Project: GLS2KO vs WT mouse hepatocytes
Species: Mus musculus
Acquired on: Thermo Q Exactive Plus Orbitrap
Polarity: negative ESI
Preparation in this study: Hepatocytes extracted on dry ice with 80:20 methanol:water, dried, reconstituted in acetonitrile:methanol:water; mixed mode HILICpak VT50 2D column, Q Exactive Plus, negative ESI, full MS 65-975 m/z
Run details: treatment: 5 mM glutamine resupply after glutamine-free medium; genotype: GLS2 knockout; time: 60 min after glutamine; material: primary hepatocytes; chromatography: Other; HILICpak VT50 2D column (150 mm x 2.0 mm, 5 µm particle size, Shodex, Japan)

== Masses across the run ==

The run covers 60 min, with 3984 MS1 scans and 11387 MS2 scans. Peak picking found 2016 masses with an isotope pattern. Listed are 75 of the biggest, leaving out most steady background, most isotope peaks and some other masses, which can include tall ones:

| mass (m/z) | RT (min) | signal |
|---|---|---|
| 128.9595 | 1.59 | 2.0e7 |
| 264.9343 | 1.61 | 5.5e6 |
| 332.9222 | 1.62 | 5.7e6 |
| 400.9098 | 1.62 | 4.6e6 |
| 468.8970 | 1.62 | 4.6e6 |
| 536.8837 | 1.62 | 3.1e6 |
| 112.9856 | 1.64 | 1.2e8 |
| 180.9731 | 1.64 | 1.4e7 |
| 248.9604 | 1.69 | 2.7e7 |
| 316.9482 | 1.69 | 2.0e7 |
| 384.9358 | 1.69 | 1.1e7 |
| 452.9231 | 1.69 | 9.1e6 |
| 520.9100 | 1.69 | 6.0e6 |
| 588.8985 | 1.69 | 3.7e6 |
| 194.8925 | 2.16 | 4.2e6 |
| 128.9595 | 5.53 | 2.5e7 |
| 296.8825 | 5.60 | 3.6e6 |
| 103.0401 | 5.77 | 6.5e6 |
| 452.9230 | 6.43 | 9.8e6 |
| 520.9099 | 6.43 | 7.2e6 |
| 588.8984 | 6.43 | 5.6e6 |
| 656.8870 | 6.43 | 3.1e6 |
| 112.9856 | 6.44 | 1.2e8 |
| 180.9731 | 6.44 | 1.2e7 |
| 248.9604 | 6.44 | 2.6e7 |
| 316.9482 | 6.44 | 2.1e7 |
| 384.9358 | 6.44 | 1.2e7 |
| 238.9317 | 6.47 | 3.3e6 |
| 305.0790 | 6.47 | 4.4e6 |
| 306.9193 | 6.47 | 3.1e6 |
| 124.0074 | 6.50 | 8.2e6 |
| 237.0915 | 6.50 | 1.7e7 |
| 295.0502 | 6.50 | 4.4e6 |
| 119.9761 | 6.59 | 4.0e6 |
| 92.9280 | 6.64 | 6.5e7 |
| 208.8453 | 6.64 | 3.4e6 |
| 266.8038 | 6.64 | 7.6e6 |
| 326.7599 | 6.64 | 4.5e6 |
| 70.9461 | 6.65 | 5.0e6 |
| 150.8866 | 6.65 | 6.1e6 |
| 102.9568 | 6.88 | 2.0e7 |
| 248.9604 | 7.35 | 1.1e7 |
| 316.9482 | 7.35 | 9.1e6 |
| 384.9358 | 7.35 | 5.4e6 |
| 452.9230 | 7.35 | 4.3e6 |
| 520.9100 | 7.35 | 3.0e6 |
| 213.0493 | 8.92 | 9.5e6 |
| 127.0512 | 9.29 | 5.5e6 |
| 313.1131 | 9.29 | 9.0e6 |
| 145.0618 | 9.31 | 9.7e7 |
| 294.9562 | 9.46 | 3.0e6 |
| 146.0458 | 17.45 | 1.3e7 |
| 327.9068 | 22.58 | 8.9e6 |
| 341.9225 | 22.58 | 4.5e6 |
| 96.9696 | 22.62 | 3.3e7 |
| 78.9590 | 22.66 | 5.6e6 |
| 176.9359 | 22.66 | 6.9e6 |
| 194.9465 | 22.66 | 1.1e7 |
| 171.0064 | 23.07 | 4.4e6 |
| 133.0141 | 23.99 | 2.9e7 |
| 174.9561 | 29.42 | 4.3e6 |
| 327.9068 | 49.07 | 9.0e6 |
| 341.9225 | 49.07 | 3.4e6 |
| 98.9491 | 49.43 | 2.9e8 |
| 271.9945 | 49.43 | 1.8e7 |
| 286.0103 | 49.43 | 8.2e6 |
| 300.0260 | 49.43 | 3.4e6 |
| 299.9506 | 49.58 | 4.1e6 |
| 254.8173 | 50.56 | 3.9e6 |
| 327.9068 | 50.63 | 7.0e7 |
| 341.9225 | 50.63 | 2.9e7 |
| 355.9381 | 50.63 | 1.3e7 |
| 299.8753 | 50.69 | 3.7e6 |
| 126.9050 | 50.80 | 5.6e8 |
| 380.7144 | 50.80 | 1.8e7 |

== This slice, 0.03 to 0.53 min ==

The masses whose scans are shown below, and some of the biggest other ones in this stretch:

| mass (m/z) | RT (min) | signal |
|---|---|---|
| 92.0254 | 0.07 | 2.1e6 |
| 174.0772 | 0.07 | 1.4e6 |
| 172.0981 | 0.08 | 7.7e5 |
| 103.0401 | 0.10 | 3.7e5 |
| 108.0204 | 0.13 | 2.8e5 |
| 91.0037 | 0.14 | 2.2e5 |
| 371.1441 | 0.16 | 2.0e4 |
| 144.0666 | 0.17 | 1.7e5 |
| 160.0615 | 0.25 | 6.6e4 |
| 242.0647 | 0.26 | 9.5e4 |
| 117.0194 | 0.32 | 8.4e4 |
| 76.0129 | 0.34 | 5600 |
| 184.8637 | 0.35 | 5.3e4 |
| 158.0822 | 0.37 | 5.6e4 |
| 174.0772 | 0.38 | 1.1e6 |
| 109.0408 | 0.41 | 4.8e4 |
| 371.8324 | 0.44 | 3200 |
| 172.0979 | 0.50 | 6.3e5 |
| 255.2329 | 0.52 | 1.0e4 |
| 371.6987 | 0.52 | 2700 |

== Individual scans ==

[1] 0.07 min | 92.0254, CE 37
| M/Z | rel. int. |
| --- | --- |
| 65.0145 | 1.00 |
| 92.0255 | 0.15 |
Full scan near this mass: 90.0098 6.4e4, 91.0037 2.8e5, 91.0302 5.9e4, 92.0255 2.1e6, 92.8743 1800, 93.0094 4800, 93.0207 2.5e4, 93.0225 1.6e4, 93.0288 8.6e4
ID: Ion C4H2N3-, likely [M-H]- of C4H3N3; structure open. Class: Organonitrogen compounds.
Annotated peaks: 65.0145 = C3HN2- loss of HCN | 92.0255 = C4H2N3- (precursor)
Ranked candidates for C4H3N3 [M-H]-: 2-(aminomethylidene)propanedinitrile, N#CC(C#N)=CN, p=47% | 2-aminobut-2-enedinitrile, N#CC=C(N)C#N, p=5% | 1H-pyrazole-4-carbonitrile, N#Cc1cn[nH]c1, p=4% | none of these, p=44%

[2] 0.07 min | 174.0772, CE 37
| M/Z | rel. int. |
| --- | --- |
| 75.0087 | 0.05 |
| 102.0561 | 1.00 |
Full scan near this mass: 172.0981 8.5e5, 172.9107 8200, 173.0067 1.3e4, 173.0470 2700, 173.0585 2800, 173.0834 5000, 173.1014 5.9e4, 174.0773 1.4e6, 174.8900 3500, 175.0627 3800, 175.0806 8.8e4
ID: Ion C7H12NO4-, likely [M-H]- of C7H13NO4; structure open. Class: Carboxylic acids and derivatives.
Annotated peaks: 75.0087 = C2H3O3- loss of C5H9NO | 102.0561 = C4H8NO2- loss of C3H4O2

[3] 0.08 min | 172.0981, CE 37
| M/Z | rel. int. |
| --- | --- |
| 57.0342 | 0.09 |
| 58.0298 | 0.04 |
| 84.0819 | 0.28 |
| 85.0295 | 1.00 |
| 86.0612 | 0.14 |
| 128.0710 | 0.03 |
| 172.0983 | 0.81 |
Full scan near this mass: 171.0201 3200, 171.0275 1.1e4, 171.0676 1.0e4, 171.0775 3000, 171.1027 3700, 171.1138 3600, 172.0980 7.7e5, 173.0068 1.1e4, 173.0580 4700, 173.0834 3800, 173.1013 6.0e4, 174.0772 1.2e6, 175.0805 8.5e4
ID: Ion C8H14NO3-, likely [M-H]- of C8H15NO3; structure open.
Annotated peaks: 57.0342 = C3H5O- loss of C5H9NO2 | 84.0819 = C5H10N- loss of C3H4O3 | 85.0295 = C4H5O2- loss of C4H9NO | 86.0612 = C4H8NO- loss of C4H6O2 | 172.0983 = C8H14NO3- (precursor)
Ranked candidates for C8H15NO3 [M-H]-: CC(C)(C(=O)O)N1CCOCC1, p=33% | none of these, p=67%

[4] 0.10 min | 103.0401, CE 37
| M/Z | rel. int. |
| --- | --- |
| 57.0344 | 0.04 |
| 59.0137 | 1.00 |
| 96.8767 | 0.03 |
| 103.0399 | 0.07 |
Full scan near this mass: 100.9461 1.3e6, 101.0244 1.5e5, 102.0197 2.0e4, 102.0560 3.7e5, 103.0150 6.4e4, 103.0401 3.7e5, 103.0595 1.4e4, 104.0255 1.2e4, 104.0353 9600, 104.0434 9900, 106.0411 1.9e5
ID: Ion formula C4H7O3-; adduct and structure open.
Annotated peaks: 57.0344 = C3H5O- loss of CH2O2 | 59.0137 = C2H3O2- loss of C2H4O | 103.0399 = C4H7O3- (precursor)

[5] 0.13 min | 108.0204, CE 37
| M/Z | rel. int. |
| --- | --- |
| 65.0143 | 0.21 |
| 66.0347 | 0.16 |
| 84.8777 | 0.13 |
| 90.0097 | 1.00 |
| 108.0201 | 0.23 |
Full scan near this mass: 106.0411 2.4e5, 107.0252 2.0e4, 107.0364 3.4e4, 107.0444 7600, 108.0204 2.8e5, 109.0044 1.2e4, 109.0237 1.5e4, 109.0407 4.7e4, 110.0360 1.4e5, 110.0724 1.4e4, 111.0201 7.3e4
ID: Ion C4H2N3O-, likely [M-H]- of C4H3N3O; structure open.
Annotated peaks: 65.0143 = C3HN2- loss of HNCO | 90.0097 = C4N3- loss of H2O | 108.0201 = C4H2N3O- (precursor)
Ranked candidates for C4H3N3O [M-H]-: 2-[amino(hydroxy)methylidene]propanedinitrile, N#CC(C#N)=C(N)O, p=20% | N#CCC(C#N)=NO (in silico), p=11% | 2-[(hydroxyamino)methylidene]propanedinitrile, N#CC(C#N)=CNO, p=7% | none of these, p=62%

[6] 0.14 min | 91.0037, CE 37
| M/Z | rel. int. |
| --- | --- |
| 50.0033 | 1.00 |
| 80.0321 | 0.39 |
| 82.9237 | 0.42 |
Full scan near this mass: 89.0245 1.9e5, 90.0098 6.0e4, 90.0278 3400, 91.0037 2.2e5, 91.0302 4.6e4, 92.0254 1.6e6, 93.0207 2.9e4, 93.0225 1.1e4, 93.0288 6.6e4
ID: Ion formula probably C2H3O4-.

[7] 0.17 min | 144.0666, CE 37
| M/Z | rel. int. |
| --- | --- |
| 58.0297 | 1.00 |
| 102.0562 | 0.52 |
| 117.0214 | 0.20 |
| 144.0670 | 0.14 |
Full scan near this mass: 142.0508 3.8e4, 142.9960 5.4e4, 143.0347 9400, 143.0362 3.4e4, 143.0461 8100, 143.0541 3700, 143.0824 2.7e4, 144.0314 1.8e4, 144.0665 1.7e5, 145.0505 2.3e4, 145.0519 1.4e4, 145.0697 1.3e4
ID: Ion C6H10NO3-, likely [M-H]- of C6H11NO3; structure open. Class: Carboxylic acids and derivatives.
Annotated peaks: 58.0297 = C2H4NO- loss of C4H6O2 | 102.0562 = C4H8NO2- loss of C2H2O | 144.0670 = C6H10NO3- (precursor)
Ranked candidates for C6H11NO3 [M-H]-: 4-acetamidobutanoate, CC(=O)NCCCC(=O)O, p=31% | 3-acetamidobutanoic acid, CC(=O)NC(C)CC(=O)O, p=12% | 2-acetamidobutanoic acid, CCC(NC(C)=O)C(=O)O, p=6% | none of these, p=51%

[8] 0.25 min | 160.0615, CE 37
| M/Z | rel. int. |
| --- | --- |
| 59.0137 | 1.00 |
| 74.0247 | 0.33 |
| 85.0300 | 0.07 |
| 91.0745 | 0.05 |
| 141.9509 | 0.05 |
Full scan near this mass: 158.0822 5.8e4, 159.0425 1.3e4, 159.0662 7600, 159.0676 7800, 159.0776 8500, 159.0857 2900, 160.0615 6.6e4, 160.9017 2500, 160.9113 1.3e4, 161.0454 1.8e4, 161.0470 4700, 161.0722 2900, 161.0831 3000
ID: Ion formula C6H10NO4-; adduct and structure open.
Annotated peaks: 59.0137 = C2H3O2- loss of C4H7NO2 | 74.0247 = C2H4NO2- loss of C4H6O2 | 85.0300 = C4H5O2- loss of C2H5NO2

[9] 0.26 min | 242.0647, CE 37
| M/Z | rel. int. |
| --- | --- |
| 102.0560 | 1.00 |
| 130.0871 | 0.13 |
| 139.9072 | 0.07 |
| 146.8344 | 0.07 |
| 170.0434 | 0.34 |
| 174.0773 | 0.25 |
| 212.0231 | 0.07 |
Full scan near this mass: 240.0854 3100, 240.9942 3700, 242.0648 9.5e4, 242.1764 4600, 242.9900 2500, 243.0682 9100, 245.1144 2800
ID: Ion formula C8H13NNaO6-; adduct and structure open. Another ion of the same compound would help confirm this.
Annotated peaks: 102.0560 = C4H8NO2- loss of C4H5NaO4 | 130.0871 = C6H12NO2- loss of C2HNaO4 | 170.0434 = C5H9NNaO4- loss of C3H4O2 | 174.0773 = C7H12NO4- loss of CHNaO2

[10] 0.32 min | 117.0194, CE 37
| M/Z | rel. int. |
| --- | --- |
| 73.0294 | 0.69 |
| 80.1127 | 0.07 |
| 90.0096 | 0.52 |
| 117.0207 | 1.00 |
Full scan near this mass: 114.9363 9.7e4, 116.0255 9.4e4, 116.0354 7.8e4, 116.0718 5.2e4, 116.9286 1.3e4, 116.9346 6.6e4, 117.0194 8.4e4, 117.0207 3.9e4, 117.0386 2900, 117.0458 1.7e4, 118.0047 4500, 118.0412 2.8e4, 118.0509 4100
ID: Ion C4H5O4-, likely [M-H]- of C4H6O4; structure open.
Annotated peaks: 73.0294 = C3H5O2- loss of CO2 | 117.0207 = C4H5O4- (precursor)
Ranked candidates for C4H6O4 [M-H]-: Succinic acid, O=C(O)CCC(=O)O, p=36% | none of these, p=64%

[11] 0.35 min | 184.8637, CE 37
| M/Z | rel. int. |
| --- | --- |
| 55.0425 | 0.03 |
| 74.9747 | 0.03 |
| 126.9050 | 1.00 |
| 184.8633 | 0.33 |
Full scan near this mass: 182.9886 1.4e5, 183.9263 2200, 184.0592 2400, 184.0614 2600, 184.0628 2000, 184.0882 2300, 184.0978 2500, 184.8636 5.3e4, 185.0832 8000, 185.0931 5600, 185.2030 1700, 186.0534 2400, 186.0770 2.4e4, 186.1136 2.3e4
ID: Likely inorganic or metal-containing ion.

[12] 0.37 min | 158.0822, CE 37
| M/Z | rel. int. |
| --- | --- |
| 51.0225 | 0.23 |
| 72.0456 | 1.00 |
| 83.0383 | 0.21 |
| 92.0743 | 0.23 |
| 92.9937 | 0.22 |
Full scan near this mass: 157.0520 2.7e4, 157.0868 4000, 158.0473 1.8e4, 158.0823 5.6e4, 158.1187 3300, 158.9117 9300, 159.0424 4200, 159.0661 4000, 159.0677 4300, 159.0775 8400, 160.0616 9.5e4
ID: Ion formula C7H12NO3-; adduct and structure open.
Annotated peaks: 72.0456 = C3H6NO- loss of C4H6O2

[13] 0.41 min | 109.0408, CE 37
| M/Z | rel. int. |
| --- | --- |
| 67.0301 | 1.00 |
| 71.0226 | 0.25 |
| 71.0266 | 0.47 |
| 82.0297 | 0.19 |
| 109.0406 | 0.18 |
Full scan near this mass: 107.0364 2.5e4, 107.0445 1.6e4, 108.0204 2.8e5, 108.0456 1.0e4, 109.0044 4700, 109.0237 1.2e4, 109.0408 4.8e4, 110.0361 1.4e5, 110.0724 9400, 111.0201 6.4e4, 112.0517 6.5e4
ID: Ion C5H5N2O-, likely [M-H]- of C5H6N2O; structure open.
Annotated peaks: 67.0301 = C3H3N2- loss of C2H2O | 82.0297 = C4H4NO- loss of HCN | 109.0406 = C5H5N2O- (precursor)
Ranked candidates for C5H6N2O [M-H]-: 1-Acetylimidazole, CC(=O)n1ccnc1, p=36% | N-[(Z)-2-cyanoethenyl]acetamide, CC(=O)NC=CC#N, p=3% | none of these, p=61%

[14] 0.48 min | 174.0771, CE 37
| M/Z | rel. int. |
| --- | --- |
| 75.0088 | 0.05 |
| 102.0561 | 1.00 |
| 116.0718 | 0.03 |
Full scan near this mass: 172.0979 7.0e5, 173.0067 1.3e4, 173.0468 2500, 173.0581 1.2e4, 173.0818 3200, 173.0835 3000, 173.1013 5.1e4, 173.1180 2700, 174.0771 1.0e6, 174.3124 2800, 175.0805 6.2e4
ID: Ion C7H12NO4-, likely [M-H]- of C7H13NO4; structure open. Class: Carboxylic acids and derivatives.
Annotated peaks: 75.0088 = C2H3O3- loss of C5H9NO | 102.0561 = C4H8NO2- loss of C3H4O2

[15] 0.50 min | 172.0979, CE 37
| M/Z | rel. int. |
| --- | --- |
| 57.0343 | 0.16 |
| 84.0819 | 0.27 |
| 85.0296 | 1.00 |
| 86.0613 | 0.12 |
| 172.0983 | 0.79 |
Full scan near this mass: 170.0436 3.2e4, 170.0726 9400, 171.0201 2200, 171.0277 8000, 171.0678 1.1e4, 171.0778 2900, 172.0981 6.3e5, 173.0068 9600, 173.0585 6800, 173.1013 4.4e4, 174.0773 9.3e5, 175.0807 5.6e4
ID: Ion C8H14NO3-, likely [M-H]- of C8H15NO3; structure open.
Annotated peaks: 57.0343 = C3H5O- loss of C5H9NO2 | 84.0819 = C5H10N- loss of C3H4O3 | 85.0296 = C4H5O2- loss of C4H9NO | 86.0613 = C4H8NO- loss of C4H6O2 | 172.0983 = C8H14NO3- (precursor)
Ranked candidates for C8H15NO3 [M-H]-: CC(C)(C(=O)O)N1CCOCC1, p=33% | none of these, p=67%

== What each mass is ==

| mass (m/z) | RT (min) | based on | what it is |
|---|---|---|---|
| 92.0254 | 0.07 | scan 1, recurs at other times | probably C4H3N3 [M-H]- (perhaps background, or a peak's tail) |
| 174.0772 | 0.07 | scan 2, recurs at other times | probably C7H13NO4 [M-H]- (perhaps background, or a peak's tail) |
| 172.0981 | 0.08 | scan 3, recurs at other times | probably C8H15NO3 [M-H]- (perhaps background, or a peak's tail) |
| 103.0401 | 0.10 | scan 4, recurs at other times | C4H7O3- (perhaps background, or a peak's tail) |
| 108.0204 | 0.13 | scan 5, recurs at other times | probably C4H3N3O [M-H]- (perhaps background, or a peak's tail) |
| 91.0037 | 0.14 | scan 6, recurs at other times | tentatively C2H3O4- (perhaps background, or a peak's tail) |
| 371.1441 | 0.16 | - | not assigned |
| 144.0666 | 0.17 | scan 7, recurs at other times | probably C6H11NO3 [M-H]- (perhaps background, or a peak's tail) |
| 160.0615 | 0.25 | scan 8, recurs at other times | C6H10NO4- (perhaps background, or a peak's tail) |
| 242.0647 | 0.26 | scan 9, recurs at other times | probably C8H13NNaO6- (perhaps background, or a peak's tail) |
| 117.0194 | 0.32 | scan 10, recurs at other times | probably C4H6O4 [M-H]- (perhaps background, or a peak's tail) |
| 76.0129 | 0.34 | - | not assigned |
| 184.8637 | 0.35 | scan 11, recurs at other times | probably an inorganic or metal-containing ion (perhaps background, or a peak's tail) |
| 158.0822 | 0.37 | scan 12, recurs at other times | C7H12NO3- (perhaps background, or a peak's tail) |
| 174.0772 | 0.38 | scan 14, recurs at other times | probably C7H13NO4 [M-H]- (perhaps background, or a peak's tail) |
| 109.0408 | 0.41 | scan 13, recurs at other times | probably C5H6N2O [M-H]- (perhaps background, or a peak's tail) |
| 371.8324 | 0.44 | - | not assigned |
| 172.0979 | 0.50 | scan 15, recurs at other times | probably C8H15NO3 [M-H]- (perhaps background, or a peak's tail) |
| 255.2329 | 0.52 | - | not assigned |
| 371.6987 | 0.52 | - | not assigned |